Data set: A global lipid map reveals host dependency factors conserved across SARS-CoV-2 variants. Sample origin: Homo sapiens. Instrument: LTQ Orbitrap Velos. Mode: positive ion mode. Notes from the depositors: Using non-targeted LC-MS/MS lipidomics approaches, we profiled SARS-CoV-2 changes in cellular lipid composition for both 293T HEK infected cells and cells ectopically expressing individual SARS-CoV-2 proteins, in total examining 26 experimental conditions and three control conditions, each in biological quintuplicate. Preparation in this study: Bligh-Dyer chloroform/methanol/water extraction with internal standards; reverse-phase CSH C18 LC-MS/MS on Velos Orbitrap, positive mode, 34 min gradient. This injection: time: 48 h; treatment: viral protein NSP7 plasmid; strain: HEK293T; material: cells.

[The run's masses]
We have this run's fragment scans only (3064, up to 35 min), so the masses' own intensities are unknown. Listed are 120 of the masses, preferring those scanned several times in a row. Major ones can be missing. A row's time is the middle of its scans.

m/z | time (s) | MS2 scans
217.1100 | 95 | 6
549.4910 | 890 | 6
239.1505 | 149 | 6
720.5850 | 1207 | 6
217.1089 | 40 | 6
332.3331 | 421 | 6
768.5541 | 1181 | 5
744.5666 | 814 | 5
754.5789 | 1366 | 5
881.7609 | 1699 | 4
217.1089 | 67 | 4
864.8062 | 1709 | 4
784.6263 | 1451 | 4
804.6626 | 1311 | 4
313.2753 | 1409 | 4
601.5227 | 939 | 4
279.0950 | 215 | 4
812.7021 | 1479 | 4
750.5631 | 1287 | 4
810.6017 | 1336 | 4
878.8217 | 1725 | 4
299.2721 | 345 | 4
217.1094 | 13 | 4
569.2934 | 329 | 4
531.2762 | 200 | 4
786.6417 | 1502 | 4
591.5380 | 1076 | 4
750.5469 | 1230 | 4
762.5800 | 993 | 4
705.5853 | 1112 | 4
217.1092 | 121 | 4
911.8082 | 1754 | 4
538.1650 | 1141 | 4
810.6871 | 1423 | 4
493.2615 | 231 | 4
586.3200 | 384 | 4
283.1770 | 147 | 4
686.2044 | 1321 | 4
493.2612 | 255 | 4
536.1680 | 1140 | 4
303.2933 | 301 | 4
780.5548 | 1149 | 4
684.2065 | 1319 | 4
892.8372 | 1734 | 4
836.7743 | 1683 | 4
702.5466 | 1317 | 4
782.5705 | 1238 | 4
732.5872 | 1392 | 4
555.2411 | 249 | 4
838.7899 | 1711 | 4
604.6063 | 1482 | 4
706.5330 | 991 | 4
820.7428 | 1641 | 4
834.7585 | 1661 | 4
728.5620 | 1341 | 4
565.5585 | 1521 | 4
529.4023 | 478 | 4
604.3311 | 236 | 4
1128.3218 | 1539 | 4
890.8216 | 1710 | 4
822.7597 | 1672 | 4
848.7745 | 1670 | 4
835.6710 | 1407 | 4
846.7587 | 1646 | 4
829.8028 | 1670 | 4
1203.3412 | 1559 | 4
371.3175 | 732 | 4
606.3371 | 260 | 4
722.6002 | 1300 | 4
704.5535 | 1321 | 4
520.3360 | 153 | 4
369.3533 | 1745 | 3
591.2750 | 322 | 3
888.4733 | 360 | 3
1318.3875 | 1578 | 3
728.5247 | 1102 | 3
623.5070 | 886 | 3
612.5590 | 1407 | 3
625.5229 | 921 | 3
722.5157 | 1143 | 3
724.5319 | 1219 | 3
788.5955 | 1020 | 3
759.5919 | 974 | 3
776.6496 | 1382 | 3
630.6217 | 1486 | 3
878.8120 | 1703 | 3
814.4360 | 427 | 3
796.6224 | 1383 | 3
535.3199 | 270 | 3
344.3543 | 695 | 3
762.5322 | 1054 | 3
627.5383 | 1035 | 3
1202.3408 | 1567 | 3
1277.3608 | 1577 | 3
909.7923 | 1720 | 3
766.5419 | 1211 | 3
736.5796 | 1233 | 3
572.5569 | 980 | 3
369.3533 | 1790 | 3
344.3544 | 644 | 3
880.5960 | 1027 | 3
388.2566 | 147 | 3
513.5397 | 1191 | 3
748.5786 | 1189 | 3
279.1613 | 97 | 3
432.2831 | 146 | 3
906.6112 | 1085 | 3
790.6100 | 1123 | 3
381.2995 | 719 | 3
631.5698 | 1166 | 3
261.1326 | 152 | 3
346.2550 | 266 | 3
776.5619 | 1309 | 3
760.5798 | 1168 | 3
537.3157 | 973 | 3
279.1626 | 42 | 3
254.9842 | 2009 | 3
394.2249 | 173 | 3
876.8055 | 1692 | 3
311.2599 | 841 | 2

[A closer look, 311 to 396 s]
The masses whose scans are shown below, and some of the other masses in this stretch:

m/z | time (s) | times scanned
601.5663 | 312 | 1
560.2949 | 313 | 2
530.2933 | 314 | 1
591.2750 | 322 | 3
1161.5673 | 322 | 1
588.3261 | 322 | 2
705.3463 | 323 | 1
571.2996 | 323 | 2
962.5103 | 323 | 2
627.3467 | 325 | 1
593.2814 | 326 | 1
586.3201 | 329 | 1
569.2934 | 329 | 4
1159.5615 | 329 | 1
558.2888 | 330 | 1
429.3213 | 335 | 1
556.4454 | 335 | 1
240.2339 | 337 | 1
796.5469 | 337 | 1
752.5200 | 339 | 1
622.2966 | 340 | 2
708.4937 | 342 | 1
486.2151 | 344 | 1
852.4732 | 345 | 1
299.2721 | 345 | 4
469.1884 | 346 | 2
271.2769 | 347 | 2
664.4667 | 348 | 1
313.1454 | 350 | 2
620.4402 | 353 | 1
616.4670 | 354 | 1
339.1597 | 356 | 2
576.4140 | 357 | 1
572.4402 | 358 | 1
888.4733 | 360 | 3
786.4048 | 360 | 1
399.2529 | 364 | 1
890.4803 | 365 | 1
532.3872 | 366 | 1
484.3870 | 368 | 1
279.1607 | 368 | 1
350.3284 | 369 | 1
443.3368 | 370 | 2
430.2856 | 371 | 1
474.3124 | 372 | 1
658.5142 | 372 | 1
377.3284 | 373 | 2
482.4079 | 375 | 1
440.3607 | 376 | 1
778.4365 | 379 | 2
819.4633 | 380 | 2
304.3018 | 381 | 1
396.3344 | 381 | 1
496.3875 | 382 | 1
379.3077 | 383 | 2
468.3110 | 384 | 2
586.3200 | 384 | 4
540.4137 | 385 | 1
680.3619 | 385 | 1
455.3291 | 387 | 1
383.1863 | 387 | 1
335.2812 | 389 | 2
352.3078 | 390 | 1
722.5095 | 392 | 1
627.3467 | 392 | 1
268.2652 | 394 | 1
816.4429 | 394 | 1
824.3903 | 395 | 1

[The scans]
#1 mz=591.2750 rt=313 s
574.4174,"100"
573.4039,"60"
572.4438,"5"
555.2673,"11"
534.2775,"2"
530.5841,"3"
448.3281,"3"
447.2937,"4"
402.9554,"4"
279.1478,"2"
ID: Ion formula C36H40NaO6+; adduct and structure open. This ion alone may not settle the call. Some main peaks are unassigned, so the spectrum may be mixed.

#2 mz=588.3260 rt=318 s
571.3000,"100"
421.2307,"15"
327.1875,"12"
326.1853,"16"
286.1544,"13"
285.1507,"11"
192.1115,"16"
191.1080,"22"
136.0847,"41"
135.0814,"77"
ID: Best ion formula, uncertain: C36H44NO6+. The selected precursor is its M+2 isotope peak.

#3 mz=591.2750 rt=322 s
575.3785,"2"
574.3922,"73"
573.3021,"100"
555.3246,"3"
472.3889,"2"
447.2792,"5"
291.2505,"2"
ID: Best ion formula, uncertain: C36H40NaO6+. This ion alone may not settle the call. Some main peaks are unassigned, so the spectrum may be mixed.

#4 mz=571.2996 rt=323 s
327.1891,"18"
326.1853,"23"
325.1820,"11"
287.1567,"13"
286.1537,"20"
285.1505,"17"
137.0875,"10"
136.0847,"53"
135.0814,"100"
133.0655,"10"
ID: Best ion formula, uncertain: C36H41O6+. The selected precursor is its M+2 isotope peak. Confidence 0.70.

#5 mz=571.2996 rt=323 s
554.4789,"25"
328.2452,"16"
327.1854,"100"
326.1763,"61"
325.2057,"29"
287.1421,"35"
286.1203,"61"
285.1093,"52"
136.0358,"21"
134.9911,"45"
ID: Best ion formula, uncertain: C36H41O6+. The selected precursor is its M+2 isotope peak.

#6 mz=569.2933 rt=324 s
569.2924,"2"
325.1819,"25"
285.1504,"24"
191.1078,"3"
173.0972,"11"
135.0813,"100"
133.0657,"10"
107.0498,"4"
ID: Tentatively CC(C)(c1ccc(O)cc1)c1ccc(OCC(O)COc2ccc(C(C)(C)c3ccc(OCC4CO4)cc3)cc2)cc1 or a related isomer (C36H40O6, [M+H]+). Confidence 0.51.
Peak assignments:
m/z 107.0498 C7H7O+
m/z 133.0657 C9H9O+
m/z 135.0813 C9H11O+
m/z 173.0972 C12H13O+
m/z 285.1504 C18H21O3+
m/z 325.1819 C21H25O3+
m/z 569.2924 C36H41O6+ (precursor)

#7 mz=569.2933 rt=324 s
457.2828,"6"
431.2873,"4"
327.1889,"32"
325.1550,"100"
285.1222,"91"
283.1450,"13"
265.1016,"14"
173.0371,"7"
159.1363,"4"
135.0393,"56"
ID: Best ion formula, uncertain: C36H41O6+. A better scan would help confirm this. Some main peaks are unassigned, so the spectrum may be mixed.

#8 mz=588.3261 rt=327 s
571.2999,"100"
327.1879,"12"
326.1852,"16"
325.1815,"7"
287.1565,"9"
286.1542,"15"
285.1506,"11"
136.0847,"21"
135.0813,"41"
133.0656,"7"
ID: Best ion formula, uncertain: C36H44NO6+. The selected precursor is its M+2 isotope peak.

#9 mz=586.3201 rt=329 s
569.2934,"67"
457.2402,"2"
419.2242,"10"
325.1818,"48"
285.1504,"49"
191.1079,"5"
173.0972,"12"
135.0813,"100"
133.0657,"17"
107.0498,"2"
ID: Comes out with scan 6, and the two masses fit one molecule, C36H40O6, as [M+H]+ there and [M+NH4]+ here. Tentatively CC(C)(c1ccc(O)cc1)c1ccc(OCC(O)COc2ccc(C(C)(C)c3ccc(OCC4CO4)cc3)cc2)cc1 or a related isomer (C36H40O6, [M+NH4]+). Confidence 0.50.
Structure candidates for C36H40O6 [M+NH4]+, most likely first:
CC(C)(c1ccc(O)cc1)c1ccc(OCC(O)COc2ccc(C(C)(C)c3ccc(OCC4CO4)cc3)cc2)cc1 39%
CC1(C)c2ccc(cc2)OCC(O)COc2ccc(cc2)C(C)(C)c2ccc(cc2)OCC(O)COc2ccc1cc2 32%
not listed 29%
Peak assignments:
m/z 133.0657 C9H9O+
m/z 135.0813 C9H11O+
m/z 173.0972 C12H13O+
m/z 191.1079 C12H15O2+
m/z 285.1504 C18H21O3+
m/z 325.1818 C21H25O3+
m/z 419.2242 C27H31O4+ (loss of C9H13NO2)
m/z 569.2934 C36H41O6+ (loss of NH3)

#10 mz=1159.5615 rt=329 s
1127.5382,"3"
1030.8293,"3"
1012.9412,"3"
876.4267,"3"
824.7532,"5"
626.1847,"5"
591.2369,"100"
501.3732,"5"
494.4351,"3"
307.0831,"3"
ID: Ion formula C72H80NaO12+; adduct and structure open. This ion alone may not settle the call. Some main peaks are unassigned, so the spectrum may be mixed.

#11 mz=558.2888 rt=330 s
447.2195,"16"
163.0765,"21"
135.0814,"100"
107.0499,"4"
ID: Candidate ion formulas, none certain: C34H40NO6+, score 0.54. If C34H40NO6+: peaks explained: 447.2195 C28H31O5+, 163.0765 C10H11O2+, 135.0814 C9H11O+, 107.0499 C7H7O+.

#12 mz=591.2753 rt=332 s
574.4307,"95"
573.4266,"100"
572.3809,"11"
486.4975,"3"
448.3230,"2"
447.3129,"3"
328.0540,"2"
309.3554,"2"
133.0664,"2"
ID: Best ion formula, uncertain: C36H40NaO6+. This ion alone may not settle the call. Some main peaks are unassigned, so the spectrum may be mixed.

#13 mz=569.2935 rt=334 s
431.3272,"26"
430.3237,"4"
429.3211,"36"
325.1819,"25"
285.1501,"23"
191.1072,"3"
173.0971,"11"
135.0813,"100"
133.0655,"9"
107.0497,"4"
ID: Tentatively CC(C)(c1ccc(O)cc1)c1ccc(OCC(O)COc2ccc(C(C)(C)c3ccc(OCC4CO4)cc3)cc2)cc1 or a related isomer (C36H40O6, [M+H]+). Confidence 0.51.
Peak assignments:
m/z 133.0655 C9H9O+
m/z 135.0813 C9H11O+
m/z 173.0971 C12H13O+
m/z 285.1501 C18H21O3+
m/z 325.1819 C21H25O3+

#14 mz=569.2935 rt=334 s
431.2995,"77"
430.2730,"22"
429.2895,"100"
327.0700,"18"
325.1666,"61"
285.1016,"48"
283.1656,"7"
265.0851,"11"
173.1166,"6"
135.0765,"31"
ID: Best ion formula, uncertain: C36H41O6+. A better scan would help confirm this. Some main peaks are unassigned, so the spectrum may be mixed.

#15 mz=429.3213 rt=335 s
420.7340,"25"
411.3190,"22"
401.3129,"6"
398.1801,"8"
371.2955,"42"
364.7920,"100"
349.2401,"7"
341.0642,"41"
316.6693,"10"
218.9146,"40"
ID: Best ion formula, uncertain: C22H46NaO6+. This ion alone may not settle the call. Some main peaks are unassigned, so the spectrum may be mixed.

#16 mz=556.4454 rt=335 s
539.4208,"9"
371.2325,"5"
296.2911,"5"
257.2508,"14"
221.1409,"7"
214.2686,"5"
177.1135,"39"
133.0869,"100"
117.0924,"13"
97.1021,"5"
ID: Tentatively Octaethylene glycol monododecyl ether, CCCCCCCCCCCCOCCOCCOCCOCCOCCOCCOCCOCCO or a related isomer (C28H58O9, [M+NH4]+). Confidence 0.68. Likely class: Organooxygen compounds.
Peak assignments:
m/z 97.1021 C7H13+
m/z 117.0924 C6H13O2+
m/z 133.0869 C6H13O3+
m/z 177.1135 C8H17O4+
m/z 539.4208 C28H59O9+ (loss of NH3)

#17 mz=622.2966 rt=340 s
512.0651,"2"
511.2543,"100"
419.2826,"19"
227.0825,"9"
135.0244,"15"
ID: Ion formula C36H45ClNO6+; adduct and structure open. A better scan would help confirm this. Some main peaks are unassigned, so the spectrum may be mixed.

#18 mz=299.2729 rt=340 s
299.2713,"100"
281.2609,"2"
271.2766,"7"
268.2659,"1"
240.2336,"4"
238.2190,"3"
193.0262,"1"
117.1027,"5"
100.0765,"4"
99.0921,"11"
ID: Small ions: 99.0921 C5H11N2+.

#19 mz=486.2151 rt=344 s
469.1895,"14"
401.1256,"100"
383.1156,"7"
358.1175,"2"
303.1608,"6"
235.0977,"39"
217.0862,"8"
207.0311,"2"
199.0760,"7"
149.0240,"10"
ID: Likely formula C26H28O8 ([M+NH4]+, ion C26H32NO8+). Confidence 0.77.
Structure candidates for C26H28O8 [M+NH4]+, most likely first:
CC1(C)COC(=O)c2cccc(c2)C(=O)OCC(C)(C)COC(=O)c2cccc(c2)C(=O)OC1 17%
CC1(C)COC(=O)c2ccc(cc2)C(=O)OCC(C)(C)COC(=O)c2ccc(cc2)C(=O)OC1 16%
O=C1OCCCCCOC(=O)c2ccc(cc2)C(=O)OCCCCCOC(=O)c2ccc1cc2 15%
CC1(C)COC(=O)c2ccccc2C(=O)OCC(C)(C)COC(=O)c2ccccc2C(=O)OC1 4%
not listed 48%
Peak assignments:
m/z 149.0240 C8H5O3+
m/z 199.0760 C13H11O2+
m/z 235.0977 C13H15O4+
m/z 303.1608 C18H23O4+ (loss of C8H9NO4)
m/z 383.1156 C21H19O7+ (loss of C5H13NO)
m/z 401.1256 C21H21O8+ (loss of C5H11N)
m/z 469.1895 C26H29O8+ (loss of NH3)

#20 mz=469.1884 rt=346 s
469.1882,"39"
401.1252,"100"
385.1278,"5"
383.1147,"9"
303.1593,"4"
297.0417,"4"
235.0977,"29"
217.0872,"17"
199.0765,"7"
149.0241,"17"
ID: Elutes with scan 19, and together they fit one molecule, C26H28O8, as [M+NH4]+ there and [M+H]+ here. So this ion is probably C26H29O8+.
Structure candidates for C26H28O8 [M+H]+, most likely first:
CC1(C)COC(=O)c2ccc(cc2)C(=O)OCC(C)(C)COC(=O)c2ccc(cc2)C(=O)OC1 27%
CC1(C)COC(=O)c2cccc(c2)C(=O)OCC(C)(C)COC(=O)c2cccc(c2)C(=O)OC1 18%
CC1(C)COC(=O)c2ccccc2C(=O)OCC(C)(C)COC(=O)c2ccccc2C(=O)OC1 11%
O=C1OCCCCCOC(=O)c2ccc(cc2)C(=O)OCCCCCOC(=O)c2ccc1cc2 9%
not listed 35%
Peak assignments:
m/z 149.0241 C8H5O3+
m/z 199.0765 C13H11O2+
m/z 217.0872 C13H13O3+
m/z 235.0977 C13H15O4+
m/z 383.1147 C21H19O7+ (loss of C5H10O)
m/z 401.1252 C21H21O8+ (loss of C5H8)
m/z 469.1882 C26H29O8+ (precursor)

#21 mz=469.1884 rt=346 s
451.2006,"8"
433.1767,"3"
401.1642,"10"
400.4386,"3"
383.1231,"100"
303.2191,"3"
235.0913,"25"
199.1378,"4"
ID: Comes out with scan 19, and the two masses fit one molecule, C26H28O8, as [M+NH4]+ there and [M+H]+ here. The ion is then C26H29O8+.

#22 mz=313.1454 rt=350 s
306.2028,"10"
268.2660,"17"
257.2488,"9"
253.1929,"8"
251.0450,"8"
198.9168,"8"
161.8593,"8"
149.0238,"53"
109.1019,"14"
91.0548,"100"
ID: Tentatively Benzyl butyl phthalate, CCCCOC(=O)c1ccccc1C(=O)OCc1ccccc1 or a related isomer (C19H20O4, [M+H]+). Confidence 0.56. Likely class: Benzene and substituted derivatives. A better scan would help confirm this.
Structure candidates for C19H20O4 [M+H]+, most likely first:
Benzyl butyl phthalate, CCCCOC(=O)c1ccccc1C(=O)OCc1ccccc1 31%
not listed 69%
Peak assignments:
m/z 91.0548 C7H7+
m/z 109.1019 C8H13+
m/z 149.0238 C8H5O3+ (loss of C11H16O)

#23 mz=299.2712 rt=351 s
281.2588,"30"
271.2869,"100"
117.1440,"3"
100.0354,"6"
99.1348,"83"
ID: Ion formula C17H35N2O2+; adduct and structure open. A better scan would help confirm this. Some main peaks are unassigned, so the spectrum may be mixed.

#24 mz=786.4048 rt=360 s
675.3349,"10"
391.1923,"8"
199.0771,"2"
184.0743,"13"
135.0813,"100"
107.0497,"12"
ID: Small ions: 135.0813 C9H11O+, 107.0497 C7H7O+.

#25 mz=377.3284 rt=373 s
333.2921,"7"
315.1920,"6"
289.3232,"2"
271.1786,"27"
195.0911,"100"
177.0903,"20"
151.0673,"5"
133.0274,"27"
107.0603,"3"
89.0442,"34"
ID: Ion formula C21H45O5+; adduct and structure open. A better scan would help confirm this. Some main peaks are unassigned, so the spectrum may be mixed.

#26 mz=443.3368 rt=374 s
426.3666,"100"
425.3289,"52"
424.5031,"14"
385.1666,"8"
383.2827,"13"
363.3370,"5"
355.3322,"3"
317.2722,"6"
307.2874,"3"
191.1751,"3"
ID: Best ion formula, uncertain: C23H48NaO6+. This ion alone may not settle the call.

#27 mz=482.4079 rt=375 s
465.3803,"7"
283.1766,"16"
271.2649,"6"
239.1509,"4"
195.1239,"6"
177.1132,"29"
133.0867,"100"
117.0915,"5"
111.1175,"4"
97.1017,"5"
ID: Likely formula C25H52O7 ([M+NH4]+, ion C25H56NO7+). Confidence 0.87.
Structure candidates for C25H52O7 [M+NH4]+, most likely first:
CCCCCCCCCCCCCOCCOCCOCCOCCOCCOCCO 15%
CCCCCCCCCCCC(C)OCCOCCOCCOCCOCCOCCO (in silico) 8%
not listed 77%
Peak assignments:
m/z 97.1017 C7H13+
m/z 117.0915 C6H13O2+
m/z 195.1239 C8H19O5+
m/z 239.1509 C10H23O6+
m/z 283.1766 C12H27O7+ (loss of C13H29N)
m/z 465.3803 C25H53O7+ (loss of NH3)

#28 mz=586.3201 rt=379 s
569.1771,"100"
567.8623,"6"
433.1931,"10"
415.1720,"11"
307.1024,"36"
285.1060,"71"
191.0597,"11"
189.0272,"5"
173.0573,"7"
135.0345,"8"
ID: Ion formula C36H44NO6+; adduct and structure open. A better scan would help confirm this. Some main peaks are unassigned, so the spectrum may be mixed.

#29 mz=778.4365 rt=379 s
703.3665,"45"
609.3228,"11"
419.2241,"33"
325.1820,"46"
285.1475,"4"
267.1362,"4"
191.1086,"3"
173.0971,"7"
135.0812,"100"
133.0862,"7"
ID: Best ion formula, uncertain: C48H60NO8+. Confidence 0.73.
Peak assignments:
m/z 135.0812 C9H11O+
m/z 173.0971 C12H13O+
m/z 325.1820 C21H25O3+
m/z 419.2241 C27H31O4+
m/z 609.3228 C39H45O6+ (loss of C9H15NO2)
m/z 703.3665 C45H51O7+ (loss of C3H9NO)

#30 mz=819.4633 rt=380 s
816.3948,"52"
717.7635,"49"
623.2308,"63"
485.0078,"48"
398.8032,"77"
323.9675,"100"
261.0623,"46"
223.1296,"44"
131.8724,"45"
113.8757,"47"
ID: Best ion formula, uncertain: C50H63N2O8+. This ion alone may not settle the call.

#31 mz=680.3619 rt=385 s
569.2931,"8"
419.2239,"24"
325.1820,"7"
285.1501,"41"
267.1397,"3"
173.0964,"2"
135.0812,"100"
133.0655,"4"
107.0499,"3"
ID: Tentatively CC(C)(c1ccc(O)cc1)c1ccc(OCC(O)COc2ccc(C(C)(C)c3ccc(OCC(O)COc4ccccc4)cc3)cc2)cc1 (C42H46O7, [M+NH4]+). Confidence 0.58.
Structure candidates for C42H46O7 [M+NH4]+, most likely first:
CC(C)(c1ccc(O)cc1)c1ccc(OCC(O)COc2ccc(C(C)(C)c3ccc(OCC(O)COc4ccccc4)cc3)cc2)cc1 58%
not listed 42%
Peak assignments:
m/z 135.0812 C9H11O+
m/z 285.1501 C18H21O3+
m/z 325.1820 C21H25O3+
m/z 419.2239 C27H31O4+
m/z 569.2931 C36H41O6+ (loss of C6H9NO)

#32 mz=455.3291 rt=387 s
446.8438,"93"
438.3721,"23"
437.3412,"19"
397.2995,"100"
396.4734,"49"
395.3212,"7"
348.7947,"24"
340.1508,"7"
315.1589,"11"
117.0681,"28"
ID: Best ion formula, uncertain: C28H43N2O3+. Some main peaks are unassigned, so the spectrum may be mixed.

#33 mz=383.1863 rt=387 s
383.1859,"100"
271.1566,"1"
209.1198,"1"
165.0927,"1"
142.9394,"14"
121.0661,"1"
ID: Small ions: 165.0927 C10H13O2+, 121.0661 C8H9O+.

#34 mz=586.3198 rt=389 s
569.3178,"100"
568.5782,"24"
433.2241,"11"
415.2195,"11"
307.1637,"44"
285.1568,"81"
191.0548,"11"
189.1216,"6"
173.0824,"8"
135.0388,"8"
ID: Ion formula C36H44NO6+; adduct and structure open. A better scan would help confirm this.

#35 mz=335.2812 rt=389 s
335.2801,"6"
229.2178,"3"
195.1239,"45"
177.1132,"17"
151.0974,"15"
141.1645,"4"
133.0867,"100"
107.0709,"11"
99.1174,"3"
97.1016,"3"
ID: Tentatively 2-[2-[2-(2-decoxyethoxy)ethoxy]ethoxy]ethanol, CCCCCCCCCCOCCOCCOCCOCCO or a related isomer (C18H38O5, [M+H]+). Confidence 0.63.
Peak assignments:
m/z 107.0709 C4H11O3+
m/z 141.1645 C10H21+ (loss of C8H18O5)
m/z 151.0974 C6H15O4+ (loss of C12H24O)
m/z 195.1239 C8H19O5+ (loss of C10H20)
m/z 335.2801 C18H39O5+ (precursor)

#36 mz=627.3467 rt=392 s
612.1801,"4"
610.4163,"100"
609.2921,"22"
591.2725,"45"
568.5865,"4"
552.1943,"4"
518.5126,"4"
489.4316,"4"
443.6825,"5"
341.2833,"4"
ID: Best ion formula, uncertain: C38H47N2O6+. This ion alone may not settle the call. Some main peaks are unassigned, so the spectrum may be mixed.

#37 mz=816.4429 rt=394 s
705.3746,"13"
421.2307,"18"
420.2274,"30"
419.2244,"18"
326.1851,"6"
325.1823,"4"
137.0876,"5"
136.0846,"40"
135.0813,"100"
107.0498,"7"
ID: Best ion formula, uncertain: C51H60NO8+. The selected precursor is its M+2 isotope peak. Confidence 0.69.

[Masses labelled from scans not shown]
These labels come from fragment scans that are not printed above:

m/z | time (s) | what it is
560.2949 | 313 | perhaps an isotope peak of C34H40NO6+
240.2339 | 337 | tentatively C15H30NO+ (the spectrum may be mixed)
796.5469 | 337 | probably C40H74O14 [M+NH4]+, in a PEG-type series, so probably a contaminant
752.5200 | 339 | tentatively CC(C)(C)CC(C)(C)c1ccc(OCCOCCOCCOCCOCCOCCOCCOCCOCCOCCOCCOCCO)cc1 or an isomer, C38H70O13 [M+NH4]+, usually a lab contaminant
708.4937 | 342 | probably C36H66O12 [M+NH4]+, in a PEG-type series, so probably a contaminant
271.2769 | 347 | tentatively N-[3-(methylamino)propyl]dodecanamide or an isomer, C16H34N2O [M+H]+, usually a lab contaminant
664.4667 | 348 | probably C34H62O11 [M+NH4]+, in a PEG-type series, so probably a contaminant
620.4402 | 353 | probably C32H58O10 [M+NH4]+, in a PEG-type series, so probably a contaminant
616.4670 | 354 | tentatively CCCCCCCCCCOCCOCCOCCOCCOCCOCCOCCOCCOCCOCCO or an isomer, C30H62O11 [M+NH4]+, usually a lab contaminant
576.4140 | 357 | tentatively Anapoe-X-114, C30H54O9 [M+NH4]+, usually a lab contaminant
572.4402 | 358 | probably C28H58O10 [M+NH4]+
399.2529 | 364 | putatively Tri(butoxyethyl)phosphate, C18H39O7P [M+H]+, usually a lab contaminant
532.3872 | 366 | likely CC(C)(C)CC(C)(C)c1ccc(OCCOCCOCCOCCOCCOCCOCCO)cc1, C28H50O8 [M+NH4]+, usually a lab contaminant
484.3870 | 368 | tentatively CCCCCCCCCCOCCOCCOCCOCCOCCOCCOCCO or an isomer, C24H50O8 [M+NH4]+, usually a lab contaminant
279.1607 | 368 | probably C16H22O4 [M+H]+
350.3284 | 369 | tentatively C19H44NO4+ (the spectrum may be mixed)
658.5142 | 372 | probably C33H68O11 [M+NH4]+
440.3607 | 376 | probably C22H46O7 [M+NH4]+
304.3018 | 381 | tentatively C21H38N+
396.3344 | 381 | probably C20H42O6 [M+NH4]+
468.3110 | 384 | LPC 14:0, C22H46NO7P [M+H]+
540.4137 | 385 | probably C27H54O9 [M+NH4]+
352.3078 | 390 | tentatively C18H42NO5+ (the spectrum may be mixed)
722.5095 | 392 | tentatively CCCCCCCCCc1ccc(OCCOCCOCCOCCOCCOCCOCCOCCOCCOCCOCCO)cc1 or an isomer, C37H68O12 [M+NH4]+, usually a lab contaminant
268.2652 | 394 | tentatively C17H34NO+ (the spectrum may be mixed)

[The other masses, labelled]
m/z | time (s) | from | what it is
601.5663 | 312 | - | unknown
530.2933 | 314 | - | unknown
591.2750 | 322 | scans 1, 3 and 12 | probably C36H40NaO6+ (the spectrum may be mixed)
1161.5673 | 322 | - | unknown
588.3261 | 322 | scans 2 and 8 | perhaps an isotope peak of C36H44NO6+
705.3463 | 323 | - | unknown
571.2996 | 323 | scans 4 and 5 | perhaps an isotope peak of C36H41O6+
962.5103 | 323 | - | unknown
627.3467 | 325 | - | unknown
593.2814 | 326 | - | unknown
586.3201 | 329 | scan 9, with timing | probably [M+NH4]+ of the molecule that gives 569.2934 (C36H40O6), usually a lab contaminant
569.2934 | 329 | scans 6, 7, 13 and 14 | tentatively CC(C)(c1ccc(O)cc1)c1ccc(OCC(O)COc2ccc(C(C)(C)c3ccc(OCC4CO4)cc3)cc2)cc1 or an isomer, C36H40O6 [M+H]+, usually a lab contaminant
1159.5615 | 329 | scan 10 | probably C72H80NaO12+ (the spectrum may be mixed)
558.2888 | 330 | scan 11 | unknown
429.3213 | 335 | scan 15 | tentatively C22H46NaO6+ (the spectrum may be mixed)
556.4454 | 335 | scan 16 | tentatively Octaethylene glycol monododecyl ether or an isomer, C28H58O9 [M+NH4]+, usually a lab contaminant
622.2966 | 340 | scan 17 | probably C36H45ClNO6+ (the spectrum may be mixed)
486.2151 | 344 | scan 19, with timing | probably [M+NH4]+ of the molecule that gives 469.1884 (C26H28O8)
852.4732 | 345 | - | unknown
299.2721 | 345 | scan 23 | probably C17H35N2O2+ (the spectrum may be mixed)
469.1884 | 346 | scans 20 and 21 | probably C26H28O8 [M+H]+
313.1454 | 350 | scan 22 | tentatively Benzyl butyl phthalate or an isomer, C19H20O4 [M+H]+, usually a lab contaminant
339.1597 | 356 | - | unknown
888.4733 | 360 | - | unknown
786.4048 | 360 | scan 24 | unknown
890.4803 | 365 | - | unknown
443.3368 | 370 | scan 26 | tentatively C23H48NaO6+
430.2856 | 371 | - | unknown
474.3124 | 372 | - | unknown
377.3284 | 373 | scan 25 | probably C21H45O5+ (the spectrum may be mixed)
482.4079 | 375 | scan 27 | probably C25H52O7 [M+NH4]+
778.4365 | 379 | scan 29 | tentatively C48H60NO8+
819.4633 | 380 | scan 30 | tentatively C50H63N2O8+
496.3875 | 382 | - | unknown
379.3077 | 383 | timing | probably [M+H]+ of the molecule that gives 396.3344 (C20H42O6)
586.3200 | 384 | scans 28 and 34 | probably C36H44NO6+ (the spectrum may be mixed)
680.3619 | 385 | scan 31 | tentatively CC(C)(c1ccc(O)cc1)c1ccc(OCC(O)COc2ccc(C(C)(C)c3ccc(OCC(O)COc4ccccc4)cc3)cc2)cc1, C42H46O7 [M+NH4]+
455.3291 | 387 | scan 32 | tentatively C28H43N2O3+ (the spectrum may be mixed)
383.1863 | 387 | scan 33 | unknown
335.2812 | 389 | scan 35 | tentatively 2-[2-[2-(2-decoxyethoxy)ethoxy]ethoxy]ethanol or an isomer, C18H38O5 [M+H]+, usually a lab contaminant
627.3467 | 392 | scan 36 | tentatively C38H47N2O6+ (the spectrum may be mixed)
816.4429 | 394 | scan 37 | perhaps an isotope peak of C51H60NO8+
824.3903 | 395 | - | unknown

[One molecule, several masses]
- At 329 s, 2 masses probably come from one molecule, tentatively CC(C)(c1ccc(O)cc1)c1ccc(OCC(O)COc2ccc(C(C)(C)c3ccc(OCC4CO4)cc3)cc2)cc1 or an isomer (C36H40O6), usually a lab contaminant: 569.2934 [M+H]+ and 586.3201 [M+NH4]+.
- At 346 s, 2 masses probably come from one molecule, C26H28O8: 469.1884 [M+H]+ and 486.2151 [M+NH4]+.
- At 381 s, 2 masses probably come from one molecule, C20H42O6: 396.3344 [M+NH4]+ and 379.3077 [M+H]+.